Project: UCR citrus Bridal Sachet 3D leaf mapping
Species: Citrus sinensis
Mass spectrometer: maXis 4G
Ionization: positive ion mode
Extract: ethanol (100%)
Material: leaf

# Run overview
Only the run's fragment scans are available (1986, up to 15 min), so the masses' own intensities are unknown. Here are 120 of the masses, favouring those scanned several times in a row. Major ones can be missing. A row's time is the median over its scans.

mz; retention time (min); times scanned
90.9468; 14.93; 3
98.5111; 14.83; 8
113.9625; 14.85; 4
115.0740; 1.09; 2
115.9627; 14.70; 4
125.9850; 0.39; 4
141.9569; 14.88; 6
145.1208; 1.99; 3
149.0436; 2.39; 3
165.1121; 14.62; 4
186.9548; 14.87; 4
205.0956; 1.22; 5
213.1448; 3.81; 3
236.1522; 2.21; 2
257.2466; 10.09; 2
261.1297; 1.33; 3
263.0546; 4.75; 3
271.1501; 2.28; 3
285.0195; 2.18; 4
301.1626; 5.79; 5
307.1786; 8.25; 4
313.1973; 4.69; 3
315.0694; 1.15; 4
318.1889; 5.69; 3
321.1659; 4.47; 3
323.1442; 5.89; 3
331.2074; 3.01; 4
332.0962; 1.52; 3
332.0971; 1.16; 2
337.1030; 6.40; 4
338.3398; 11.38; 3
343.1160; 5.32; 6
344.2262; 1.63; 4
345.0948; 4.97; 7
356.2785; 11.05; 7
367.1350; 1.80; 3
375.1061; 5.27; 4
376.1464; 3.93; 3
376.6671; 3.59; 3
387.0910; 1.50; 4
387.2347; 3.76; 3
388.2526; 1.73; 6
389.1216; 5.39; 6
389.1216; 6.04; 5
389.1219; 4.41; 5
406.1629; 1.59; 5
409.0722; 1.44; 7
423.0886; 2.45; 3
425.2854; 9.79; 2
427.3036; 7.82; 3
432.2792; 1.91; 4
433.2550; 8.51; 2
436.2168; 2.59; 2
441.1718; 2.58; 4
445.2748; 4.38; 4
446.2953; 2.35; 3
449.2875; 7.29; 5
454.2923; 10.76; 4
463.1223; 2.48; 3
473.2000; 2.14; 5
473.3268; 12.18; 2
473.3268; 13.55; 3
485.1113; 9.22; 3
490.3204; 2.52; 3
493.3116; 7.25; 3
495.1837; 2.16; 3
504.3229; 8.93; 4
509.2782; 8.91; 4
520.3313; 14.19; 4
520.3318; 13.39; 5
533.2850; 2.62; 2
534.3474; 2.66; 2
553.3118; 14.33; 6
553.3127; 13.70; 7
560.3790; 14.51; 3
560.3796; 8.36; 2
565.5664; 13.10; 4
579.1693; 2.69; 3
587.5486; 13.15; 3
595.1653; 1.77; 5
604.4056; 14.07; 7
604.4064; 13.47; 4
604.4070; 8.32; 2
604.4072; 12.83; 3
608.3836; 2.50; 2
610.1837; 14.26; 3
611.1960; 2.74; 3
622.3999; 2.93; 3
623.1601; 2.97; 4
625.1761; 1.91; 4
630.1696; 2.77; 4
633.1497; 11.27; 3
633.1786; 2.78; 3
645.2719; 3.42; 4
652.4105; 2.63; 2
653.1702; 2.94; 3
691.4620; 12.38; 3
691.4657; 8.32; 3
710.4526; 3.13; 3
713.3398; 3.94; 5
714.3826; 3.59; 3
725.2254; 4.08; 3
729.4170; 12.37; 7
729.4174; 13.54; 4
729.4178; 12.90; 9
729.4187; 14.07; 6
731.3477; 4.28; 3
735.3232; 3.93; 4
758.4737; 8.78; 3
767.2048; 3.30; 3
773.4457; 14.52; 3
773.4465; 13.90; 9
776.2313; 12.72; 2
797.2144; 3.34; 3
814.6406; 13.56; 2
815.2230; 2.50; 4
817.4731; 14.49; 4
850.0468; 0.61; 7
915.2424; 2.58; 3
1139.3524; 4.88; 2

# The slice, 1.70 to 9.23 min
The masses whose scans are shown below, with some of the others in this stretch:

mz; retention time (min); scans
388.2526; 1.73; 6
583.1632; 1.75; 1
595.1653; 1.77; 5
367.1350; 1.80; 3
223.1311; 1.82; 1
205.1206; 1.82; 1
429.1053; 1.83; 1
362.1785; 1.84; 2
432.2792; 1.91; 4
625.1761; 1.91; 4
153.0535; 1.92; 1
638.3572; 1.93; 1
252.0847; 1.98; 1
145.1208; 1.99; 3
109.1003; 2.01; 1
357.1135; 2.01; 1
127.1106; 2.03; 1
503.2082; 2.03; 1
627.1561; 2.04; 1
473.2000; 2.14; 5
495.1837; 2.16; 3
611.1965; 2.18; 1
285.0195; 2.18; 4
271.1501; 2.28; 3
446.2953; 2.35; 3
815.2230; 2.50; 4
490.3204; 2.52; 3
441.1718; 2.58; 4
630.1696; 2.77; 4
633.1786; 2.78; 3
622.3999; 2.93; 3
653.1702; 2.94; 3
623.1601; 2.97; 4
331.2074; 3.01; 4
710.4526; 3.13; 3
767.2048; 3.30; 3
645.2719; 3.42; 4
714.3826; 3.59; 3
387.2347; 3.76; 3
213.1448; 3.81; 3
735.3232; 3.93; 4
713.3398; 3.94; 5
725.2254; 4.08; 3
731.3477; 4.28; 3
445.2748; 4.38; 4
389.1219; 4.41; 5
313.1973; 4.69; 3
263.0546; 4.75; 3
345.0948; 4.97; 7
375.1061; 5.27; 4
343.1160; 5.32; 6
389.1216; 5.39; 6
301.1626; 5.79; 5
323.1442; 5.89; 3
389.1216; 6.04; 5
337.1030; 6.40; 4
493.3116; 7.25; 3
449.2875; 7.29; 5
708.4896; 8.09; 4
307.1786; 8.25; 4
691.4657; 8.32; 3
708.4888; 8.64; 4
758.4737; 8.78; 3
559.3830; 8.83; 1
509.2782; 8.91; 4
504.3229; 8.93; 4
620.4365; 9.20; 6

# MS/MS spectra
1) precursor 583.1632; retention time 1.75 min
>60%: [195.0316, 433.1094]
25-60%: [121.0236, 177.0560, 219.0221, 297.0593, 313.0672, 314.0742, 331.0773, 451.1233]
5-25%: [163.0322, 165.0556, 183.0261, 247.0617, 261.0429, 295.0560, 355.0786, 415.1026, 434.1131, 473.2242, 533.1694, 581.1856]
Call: Ion formula probably C26H31O15+. (p = 0.80).
Annotated peaks:
  m/z 451.1233 C21H23O11+
  m/z 433.1094 C21H21O10+
  m/z 355.0786 C19H15O7+
  m/z 331.0773 C17H15O7+
  m/z 313.0672 C17H13O6+
  m/z 297.0593 C13H13O8+
  m/z 261.0429 C6H13O11+
  m/z 165.0556 C9H9O3+

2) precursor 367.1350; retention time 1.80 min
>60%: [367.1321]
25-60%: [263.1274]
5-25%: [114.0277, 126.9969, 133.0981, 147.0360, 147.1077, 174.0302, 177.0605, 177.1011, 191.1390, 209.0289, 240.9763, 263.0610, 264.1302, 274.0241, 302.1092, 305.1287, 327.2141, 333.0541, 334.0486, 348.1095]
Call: Ion formula C16H24NaO8+; adduct and structure open. This scan alone may not settle the call.

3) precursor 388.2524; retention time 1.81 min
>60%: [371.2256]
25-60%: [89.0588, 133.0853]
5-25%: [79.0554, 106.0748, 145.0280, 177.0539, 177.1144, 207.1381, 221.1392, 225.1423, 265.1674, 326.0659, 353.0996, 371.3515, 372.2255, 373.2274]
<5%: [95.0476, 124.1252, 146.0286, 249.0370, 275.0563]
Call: Likely Octaethylene glycol, OCCOCCOCCOCCOCCOCCOCCOCCO (C16H34O9, [M+NH4]+). (p = 0.85). Likely class: Organooxygen compounds. This scan alone may not settle the call.
Ranked candidates for C16H34O9 [M+NH4]+:
  Octaethylene glycol, OCCOCCOCCOCCOCCOCCOCCOCCO 0.85
  not listed 0.15
Annotated peaks:
  m/z 371.2256 C16H35O9+ loss of NH3
  m/z 207.1381 C13H19O2+
  m/z 177.0539 C10H9O3+
  m/z 145.0280 C9H5O2+
  m/z 133.0853 C6H13O3+ from *CCOCCOCCO
  m/z 95.0476 C6H7O+
  m/z 89.0588 C4H9O2+ from *CCOCCO
  m/z 79.0554 C6H7+

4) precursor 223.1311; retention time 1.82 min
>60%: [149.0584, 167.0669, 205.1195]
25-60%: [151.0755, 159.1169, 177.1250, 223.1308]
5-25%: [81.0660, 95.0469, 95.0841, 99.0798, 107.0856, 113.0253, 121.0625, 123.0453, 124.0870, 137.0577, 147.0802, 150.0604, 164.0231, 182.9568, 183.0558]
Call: Ion formula probably C13H19O3+.

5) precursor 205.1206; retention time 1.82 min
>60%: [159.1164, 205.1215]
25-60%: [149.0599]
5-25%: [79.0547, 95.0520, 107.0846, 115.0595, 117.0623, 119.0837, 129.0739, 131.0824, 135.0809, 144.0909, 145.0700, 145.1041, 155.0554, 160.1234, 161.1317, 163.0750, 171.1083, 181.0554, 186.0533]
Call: Ion formula probably C13H17O2+. (p = 0.61).
Annotated peaks:
  m/z 205.1215 C13H17O2+ precursor
  m/z 163.0750 C10H11O2+ loss of C3H6
  m/z 161.1317 C12H17+ loss of CO2
  m/z 159.1164 C12H15+ loss of CH2O2
  m/z 149.0599 C9H9O2+ loss of C4H8
  m/z 135.0809 C9H11O+ loss of C4H6O
  m/z 119.0837 C9H11+ loss of C4H6O2
  m/z 107.0846 C8H11+ loss of C5H6O2
  m/z 79.0547 C6H7+

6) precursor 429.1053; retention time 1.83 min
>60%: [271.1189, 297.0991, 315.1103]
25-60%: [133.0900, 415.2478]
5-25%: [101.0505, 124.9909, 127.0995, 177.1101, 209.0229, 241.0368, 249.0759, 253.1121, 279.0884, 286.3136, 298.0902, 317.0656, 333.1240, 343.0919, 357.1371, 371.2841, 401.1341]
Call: Tentative formulas, best first: C20H21N4O3S2+ 0.09.

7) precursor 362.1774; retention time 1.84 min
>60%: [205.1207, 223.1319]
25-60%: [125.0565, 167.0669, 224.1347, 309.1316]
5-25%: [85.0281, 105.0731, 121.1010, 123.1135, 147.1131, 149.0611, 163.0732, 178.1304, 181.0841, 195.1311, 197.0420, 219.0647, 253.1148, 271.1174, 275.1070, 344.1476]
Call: Likely formula C16H24O8 ([M+NH4]+, ion C16H28NO8+). This scan alone may not settle the call. (p = 0.74).
Annotated peaks:
  m/z 309.1316 C16H21O6+ loss of 2 H2O + NH3
  m/z 271.1174 C13H19O6+ loss of C3H9NO2
  m/z 223.1319 C13H19O3+
  m/z 205.1207 C13H17O2+
  m/z 197.0420 C9H9O5+
  m/z 181.0841 C10H13O3+
  m/z 163.0732 C10H11O2+
  m/z 121.1010 C9H13+
  m/z 85.0281 C4H5O2+

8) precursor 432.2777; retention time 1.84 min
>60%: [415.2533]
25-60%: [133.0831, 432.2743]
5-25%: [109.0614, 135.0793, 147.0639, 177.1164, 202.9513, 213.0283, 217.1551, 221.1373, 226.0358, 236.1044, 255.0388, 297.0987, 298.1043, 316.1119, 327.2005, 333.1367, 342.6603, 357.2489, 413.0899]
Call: Likely Nonaethylene glycol, OCCOCCOCCOCCOCCOCCOCCOCCOCCO (C18H38O10, [M+NH4]+). This scan alone may not settle the call. (p = 0.73).
Ranked candidates for C18H38O10 [M+NH4]+:
  Nonaethylene glycol, OCCOCCOCCOCCOCCOCCOCCOCCOCCO 0.73
  not listed 0.27
Annotated peaks:
  m/z 432.2743 C18H42NO10+ precursor
  m/z 415.2533 C18H39O10+ loss of NH3
  m/z 327.2005 C14H31O8+ from *OCCOCCOCCOCCOCCOCCOCCO
  m/z 221.1373 C10H21O5+ from *CCOCCOCCOCCOCCO
  m/z 147.0639 C6H11O4+
  m/z 135.0793 C9H11O+

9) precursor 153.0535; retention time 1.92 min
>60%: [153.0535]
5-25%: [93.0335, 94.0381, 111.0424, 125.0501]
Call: Likely formula C8H8O3 ([M+H]+, ion C8H9O3+). (p = 0.83).
Ranked candidates for C8H8O3 [M+H]+:
  Resorcinol monoacetate, CC(=O)Oc1cccc(O)c1 0.37
  4-acetoxyphenol, CC(=O)Oc1ccc(O)cc1 0.08
  (5-methylidene-4-oxocyclopent-2-en-1-yl) acetate, C=C1C(=O)C=CC1OC(C)=O 0.05
  not listed 0.50
Annotated peaks:
  m/z 153.0535 C8H9O3+ precursor
  m/z 111.0424 C6H7O2+ loss of C2H2O
  m/z 93.0335 C6H5O+ loss of C2H4O2

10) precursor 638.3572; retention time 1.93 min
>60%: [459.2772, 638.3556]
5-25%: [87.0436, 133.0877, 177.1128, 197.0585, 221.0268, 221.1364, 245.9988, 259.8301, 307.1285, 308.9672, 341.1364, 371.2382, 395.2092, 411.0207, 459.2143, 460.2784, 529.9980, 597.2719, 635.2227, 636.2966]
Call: Ion formula C26H56NO16+; adduct and structure open. (p = 0.95). Likely class: Organooxygen compounds. This scan alone may not settle the call.
Annotated peaks:
  m/z 638.3556 C26H56NO16+ precursor
  m/z 459.2772 C20H43O11+
  m/z 341.1364 C20H21O5+
  m/z 221.1364 C10H21O5+
  m/z 221.0268 C7H9O8+
  m/z 197.0585 C13H9O2+
  m/z 177.1128 C8H17O4+
  m/z 87.0436 C4H7O2+

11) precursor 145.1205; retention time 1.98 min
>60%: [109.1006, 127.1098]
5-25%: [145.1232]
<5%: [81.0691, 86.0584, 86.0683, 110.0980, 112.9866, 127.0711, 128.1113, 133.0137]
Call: Likely formula C8H16O2 ([M+H]+, ion C8H17O2+). (p = 0.85).
Ranked candidates for C8H16O2 [M+H]+:
  Tetrahydro-2,5-dimethyl-2H-pyranmethanol, CC1CCC(C)(CO)OC1 0.13
  not listed 0.87
Annotated peaks:
  m/z 145.1232 C8H17O2+ precursor
  m/z 127.1098 C8H15O+ loss of H2O
  m/z 109.1006 C8H13+ loss of 2 H2O

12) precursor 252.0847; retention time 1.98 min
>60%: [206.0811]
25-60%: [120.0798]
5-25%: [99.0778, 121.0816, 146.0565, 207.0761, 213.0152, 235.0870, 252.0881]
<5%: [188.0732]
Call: Likely n-carboxyacetyl-d-phenylalanine, O=C(O)CC(=O)NC(Cc1ccccc1)C(=O)O (C12H13NO5, [M+H]+). (p = 0.72).
Ranked candidates for C12H13NO5 [M+H]+:
  n-carboxyacetyl-d-phenylalanine, O=C(O)CC(=O)NC(Cc1ccccc1)C(=O)O 0.72
  not listed 0.28
Annotated peaks:
  m/z 252.0881 C12H14NO5+ precursor
  m/z 206.0811 C11H12NO3+ loss of CH2O2
  m/z 120.0798 C8H10N+ phenylalanine immonium

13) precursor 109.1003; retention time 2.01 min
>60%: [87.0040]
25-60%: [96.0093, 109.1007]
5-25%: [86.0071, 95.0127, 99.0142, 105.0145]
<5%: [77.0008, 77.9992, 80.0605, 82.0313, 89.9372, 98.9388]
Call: Ion formula C8H13+; adduct and structure open. This scan alone may not settle the call. Some main peaks are unassigned, so the spectrum may be mixed.

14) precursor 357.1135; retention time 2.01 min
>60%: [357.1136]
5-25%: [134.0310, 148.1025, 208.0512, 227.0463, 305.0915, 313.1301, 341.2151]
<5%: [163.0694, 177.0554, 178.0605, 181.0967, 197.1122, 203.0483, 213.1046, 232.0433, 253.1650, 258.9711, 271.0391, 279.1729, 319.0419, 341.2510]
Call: Ion formula C14H22NaO9+; adduct and structure open. Another ion of the same compound would help confirm this.

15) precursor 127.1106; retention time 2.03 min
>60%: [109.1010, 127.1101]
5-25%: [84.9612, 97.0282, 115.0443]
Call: Comes out with scan 11, and the two masses fit one molecule, C8H16O2, as [M+H]+ there and [M+H-H2O]+ here. So this ion is probably C8H15O+.
Annotated peaks:
  m/z 127.1101 C8H15O+ precursor
  m/z 109.1010 C8H13+ loss of H2O

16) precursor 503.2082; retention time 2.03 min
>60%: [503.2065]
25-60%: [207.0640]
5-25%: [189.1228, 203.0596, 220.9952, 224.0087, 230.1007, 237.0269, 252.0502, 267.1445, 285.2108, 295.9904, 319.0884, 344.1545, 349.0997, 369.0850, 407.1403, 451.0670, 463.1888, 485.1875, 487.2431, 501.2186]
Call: Ion formula C21H36NaO12+; adduct and structure open. Another ion of the same compound would help confirm this.

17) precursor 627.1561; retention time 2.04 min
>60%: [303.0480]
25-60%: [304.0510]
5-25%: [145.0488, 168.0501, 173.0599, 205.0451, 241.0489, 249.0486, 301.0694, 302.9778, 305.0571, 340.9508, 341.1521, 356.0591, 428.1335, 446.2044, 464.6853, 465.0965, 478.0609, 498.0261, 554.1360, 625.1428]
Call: [M+H]+ of C27H30O17; probably Quercetin 3-O-sophoroside, O=c1c(OC2OC(CO)C(O)C(O)C2OC2OC(CO)C(O)C(O)C2O)c(-c2ccc(O)c(O)c2)oc2cc(O)cc(O)c12 or a near isomer. (p = 0.73).
Ranked candidates for C27H30O17 [M+H]+:
  Quercetin 3-O-sophoroside, O=c1c(OC2OC(CO)C(O)C(O)C2OC2OC(CO)C(O)C(O)C2O)c(-c2ccc(O)c(O)c2)oc2cc(O)cc(O)c12 0.06
  q-Gal-glu, O=c1c(OC2OC(CO)C(O)C(O)C2O)c(-c2ccc(O)c(O)c2)oc2cc(OC3OC(CO)C(O)C(O)C3O)cc(O)c12 0.06
  Quercetin 3-gentiobioside, O=c1c(OC2OC(COC3OC(CO)C(O)C(O)C3O)C(O)C(O)C2O)c(-c2ccc(O)c(O)c2)oc2cc(O)cc(O)c12 0.04
  not listed 0.84
Annotated peaks:
  m/z 465.0965 C21H21O12+
  m/z 341.1521 C24H21O2+
  m/z 303.0480 C15H11O7+
  m/z 301.0694 C16H13O6+
  m/z 241.0489 C14H9O4+
  m/z 173.0599 C11H9O2+
  m/z 145.0488 C6H9O4+

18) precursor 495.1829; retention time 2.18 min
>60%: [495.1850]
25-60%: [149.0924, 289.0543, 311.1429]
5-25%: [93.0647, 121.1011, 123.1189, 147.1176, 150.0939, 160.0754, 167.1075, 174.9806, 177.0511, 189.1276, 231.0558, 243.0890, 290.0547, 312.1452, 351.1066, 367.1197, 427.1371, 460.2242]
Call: Ion formula probably C24H31O11+. This scan alone may not settle the call.

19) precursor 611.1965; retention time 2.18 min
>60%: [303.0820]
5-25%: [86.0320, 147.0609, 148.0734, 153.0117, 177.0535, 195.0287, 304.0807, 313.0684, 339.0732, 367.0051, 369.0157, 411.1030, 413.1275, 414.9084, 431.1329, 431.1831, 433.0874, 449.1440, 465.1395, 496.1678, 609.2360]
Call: [M+H]+ of C28H34O15; probably Hesperidin, COc1ccc(C2CC(=O)c3c(O)cc(OC4OC(COC5OC(C)C(O)C(O)C5O)C(O)C(O)C4O)cc3O2)cc1O or a near isomer. (p = 0.75). Likely class: Flavonoids.
Annotated peaks:
  m/z 465.1395 C22H25O11+
  m/z 449.1440 C22H25O10+
  m/z 431.1831 C27H27O5+
  m/z 431.1329 C22H23O9+
  m/z 413.1275 C15H25O13+
  m/z 339.0732 C8H19O14+
  m/z 313.0684 C17H13O6+
  m/z 195.0287 C9H7O5+
  m/z 177.0535 C10H9O3+

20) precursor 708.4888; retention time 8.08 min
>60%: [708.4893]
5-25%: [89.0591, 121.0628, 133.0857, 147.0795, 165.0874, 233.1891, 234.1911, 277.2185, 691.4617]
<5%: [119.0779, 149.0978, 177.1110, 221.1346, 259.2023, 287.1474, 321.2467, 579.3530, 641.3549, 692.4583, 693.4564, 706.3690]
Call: Likely formula C36H66O12 ([M+NH4]+, ion C36H70NO12+). (p = 0.92).
Ranked candidates for C36H66O12 [M+NH4]+:
  Octoxynol-11, CC(C)(C)CC(C)(C)c1ccc(OCCOCCOCCOCCOCCOCCOCCOCCOCCOCCOCCO)cc1 0.51
  CCCCCCCCc1ccc(OCCOCCOCCOCCOCCOCCOCCOCCOCCOCCOCCO)cc1 0.11
  not listed 0.38
Annotated peaks:
  m/z 708.4893 C36H70NO12+ precursor
  m/z 692.4583 C35H66NO12+ loss of CH4
  m/z 691.4617 C36H67O12+ loss of NH3
  m/z 287.1474 C14H23O6+
  m/z 259.2023 C18H27O+
  m/z 233.1891 C16H25O+
  m/z 177.1110 C8H17O4+
  m/z 147.0795 C10H11O+
  m/z 133.0857 C6H13O3+
  m/z 121.0628 C8H9O+
  m/z 89.0591 C4H9O2+

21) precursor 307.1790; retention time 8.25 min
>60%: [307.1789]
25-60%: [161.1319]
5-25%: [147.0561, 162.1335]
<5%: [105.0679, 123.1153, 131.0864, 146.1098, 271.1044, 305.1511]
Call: C20H22N2O, seen as [M+H]+. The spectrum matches Fenazaquin, CC(C)(C)c1ccc(CCOc2ncnc3ccccc23)cc1 (MSI level 2). (Organoheterocyclic compounds > Diazanaphthalenes).
Annotated peaks:
  m/z 307.1789 C20H23N2O+ precursor
  m/z 161.1319 C12H17+ from *CCc1ccc(C(C)(C)C)cc1
  m/z 147.0561 C8H7N2O+ from *Oc1ncnc2ccccc12
  m/z 131.0864 C10H11+

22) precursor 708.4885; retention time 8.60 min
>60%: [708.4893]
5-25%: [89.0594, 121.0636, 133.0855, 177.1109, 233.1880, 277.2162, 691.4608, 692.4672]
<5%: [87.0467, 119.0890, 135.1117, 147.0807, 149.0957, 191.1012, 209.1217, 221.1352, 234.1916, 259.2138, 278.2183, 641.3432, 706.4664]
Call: Likely formula C36H66O12 ([M+NH4]+, ion C36H70NO12+). (p = 0.93).
Ranked candidates for C36H66O12 [M+NH4]+:
  Octoxynol-11, CC(C)(C)CC(C)(C)c1ccc(OCCOCCOCCOCCOCCOCCOCCOCCOCCOCCOCCO)cc1 0.51
  CCCCCCCCc1ccc(OCCOCCOCCOCCOCCOCCOCCOCCOCCOCCOCCO)cc1 0.11
  not listed 0.38
Annotated peaks:
  m/z 708.4893 C36H70NO12+ precursor
  m/z 691.4608 C36H67O12+ loss of NH3
  m/z 277.2162 C18H29O2+
  m/z 233.1880 C16H25O+
  m/z 177.1109 C8H17O4+
  m/z 149.0957 C10H13O+
  m/z 147.0807 C10H11O+
  m/z 133.0855 C6H13O3+
  m/z 121.0636 C8H9O+
  m/z 89.0594 C4H9O2+

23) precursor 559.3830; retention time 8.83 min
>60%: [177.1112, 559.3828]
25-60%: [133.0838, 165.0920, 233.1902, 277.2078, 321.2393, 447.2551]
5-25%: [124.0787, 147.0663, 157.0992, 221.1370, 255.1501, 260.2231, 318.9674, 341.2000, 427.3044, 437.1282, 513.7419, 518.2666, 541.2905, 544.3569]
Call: Ion formula C30H55O9+; adduct and structure open. Another ion of the same compound would help confirm this. (p = 0.94).
Annotated peaks:
  m/z 559.3828 C30H55O9+ precursor
  m/z 447.2551 C22H39O9+
  m/z 427.3044 C24H43O6+
  m/z 321.2393 C20H33O3+
  m/z 233.1902 C16H25O+
  m/z 221.1370 C10H21O5+
  m/z 177.1112 C8H17O4+
  m/z 165.0920 C10H13O2+
  m/z 157.0992 C12H13+

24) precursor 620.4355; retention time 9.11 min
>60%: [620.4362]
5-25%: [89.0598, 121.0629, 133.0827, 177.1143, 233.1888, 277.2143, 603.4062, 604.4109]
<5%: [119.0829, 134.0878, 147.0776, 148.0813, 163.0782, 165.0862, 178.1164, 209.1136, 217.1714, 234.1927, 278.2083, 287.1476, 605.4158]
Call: Ion formula C32H62NO10+; adduct and structure open. (p = 0.99). Likely class: Benzene and substituted derivatives.
Annotated peaks:
  m/z 620.4362 C32H62NO10+ precursor
  m/z 603.4062 C32H59O10+ loss of NH3
  m/z 287.1476 C14H23O6+
  m/z 277.2143 C18H29O2+
  m/z 233.1888 C16H25O+
  m/z 121.0629 C8H9O+
  m/z 89.0598 C4H9O2+

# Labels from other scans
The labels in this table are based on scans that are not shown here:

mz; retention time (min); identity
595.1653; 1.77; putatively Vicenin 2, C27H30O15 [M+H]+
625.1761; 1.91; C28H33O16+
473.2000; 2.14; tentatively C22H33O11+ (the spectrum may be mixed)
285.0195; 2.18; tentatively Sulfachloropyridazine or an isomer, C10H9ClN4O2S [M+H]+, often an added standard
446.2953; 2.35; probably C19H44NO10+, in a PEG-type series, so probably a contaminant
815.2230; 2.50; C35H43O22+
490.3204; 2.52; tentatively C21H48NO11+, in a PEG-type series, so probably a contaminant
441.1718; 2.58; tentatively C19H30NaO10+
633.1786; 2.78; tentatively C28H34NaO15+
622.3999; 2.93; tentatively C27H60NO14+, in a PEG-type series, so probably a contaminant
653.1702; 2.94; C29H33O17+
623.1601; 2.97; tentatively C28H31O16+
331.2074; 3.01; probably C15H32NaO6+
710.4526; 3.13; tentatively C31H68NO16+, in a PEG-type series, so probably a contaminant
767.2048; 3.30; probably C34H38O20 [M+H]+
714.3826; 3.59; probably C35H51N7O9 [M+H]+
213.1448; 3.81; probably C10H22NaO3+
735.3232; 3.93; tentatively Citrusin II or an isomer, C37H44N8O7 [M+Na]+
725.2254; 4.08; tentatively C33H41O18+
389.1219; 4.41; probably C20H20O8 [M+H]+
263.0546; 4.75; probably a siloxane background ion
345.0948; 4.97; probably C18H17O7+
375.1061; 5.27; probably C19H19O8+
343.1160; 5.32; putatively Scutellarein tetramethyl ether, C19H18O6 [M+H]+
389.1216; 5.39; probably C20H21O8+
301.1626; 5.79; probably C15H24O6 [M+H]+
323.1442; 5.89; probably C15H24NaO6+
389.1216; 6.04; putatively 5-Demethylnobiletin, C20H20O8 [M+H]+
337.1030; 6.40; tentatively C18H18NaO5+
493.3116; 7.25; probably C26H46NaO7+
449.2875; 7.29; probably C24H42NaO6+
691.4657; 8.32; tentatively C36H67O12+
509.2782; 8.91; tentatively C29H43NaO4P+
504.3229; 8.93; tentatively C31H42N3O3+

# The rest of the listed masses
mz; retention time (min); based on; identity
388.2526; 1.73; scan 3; likely Octaethylene glycol, C16H34O9 [M+NH4]+, usually a lab contaminant
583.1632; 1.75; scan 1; tentatively C26H31O15+
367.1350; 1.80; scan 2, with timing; probably [M+Na]+ of the molecule that gives 362.1785 (C16H24O8)
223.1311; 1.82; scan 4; tentatively C13H19O3+
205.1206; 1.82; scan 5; tentatively C13H17O2+
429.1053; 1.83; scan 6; unassigned
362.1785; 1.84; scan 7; probably C16H24O8 [M+NH4]+
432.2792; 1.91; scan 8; likely Nonaethylene glycol, C18H38O10 [M+NH4]+, usually a lab contaminant
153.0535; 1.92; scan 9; probably C8H8O3 [M+H]+
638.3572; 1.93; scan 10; probably C26H56NO16+
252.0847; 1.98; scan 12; likely n-carboxyacetyl-d-phenylalanine, C12H13NO5 [M+H]+
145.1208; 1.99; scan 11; probably C8H16O2 [M+H]+
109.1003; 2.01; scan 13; probably C8H13+ (the spectrum may be mixed)
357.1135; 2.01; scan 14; probably C14H22NaO9+
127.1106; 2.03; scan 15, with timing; probably [M+H-H2O]+ of the molecule that gives 145.1208 (C8H16O2)
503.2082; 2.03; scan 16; probably C21H36NaO12+
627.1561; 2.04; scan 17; likely Quercetin 3-O-sophoroside or an isomer, C27H30O17 [M+H]+
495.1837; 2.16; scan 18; tentatively C24H31O11+
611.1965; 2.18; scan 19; likely Hesperidin or an isomer, C28H34O15 [M+H]+
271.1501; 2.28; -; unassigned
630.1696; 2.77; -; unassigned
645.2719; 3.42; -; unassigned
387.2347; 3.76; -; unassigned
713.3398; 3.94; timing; probably [M+H]+ of the molecule that gives 735.3232 (tentatively Citrusin II or an isomer)
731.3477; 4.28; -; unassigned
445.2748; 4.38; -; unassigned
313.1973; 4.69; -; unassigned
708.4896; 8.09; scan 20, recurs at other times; probably C36H66O12 [M+NH4]+ (perhaps background, or a peak's tail)
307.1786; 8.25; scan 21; putatively Fenazaquin, C20H22N2O [M+H]+
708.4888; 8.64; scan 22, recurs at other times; probably C36H66O12 [M+NH4]+ (perhaps background, or a peak's tail)
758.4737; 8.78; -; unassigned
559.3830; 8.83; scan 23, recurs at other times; probably C30H55O9+ (perhaps background, or a peak's tail)
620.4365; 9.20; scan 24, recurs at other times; C32H62NO10+ (perhaps background, or a peak's tail)

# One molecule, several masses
- At 1.84 min, 2 masses probably come from one molecule, C16H24O8: 362.1785 [M+NH4]+ and 367.1350 [M+Na]+.
- At 1.99 min, 2 masses probably come from one molecule, C8H16O2: 145.1208 [M+H]+ and 127.1106 [M+H-H2O]+.
- At 3.93 min, 2 masses probably come from one molecule, tentatively Citrusin II or an isomer (C37H44N8O7): 735.3232 [M+Na]+ and 713.3398 [M+H]+.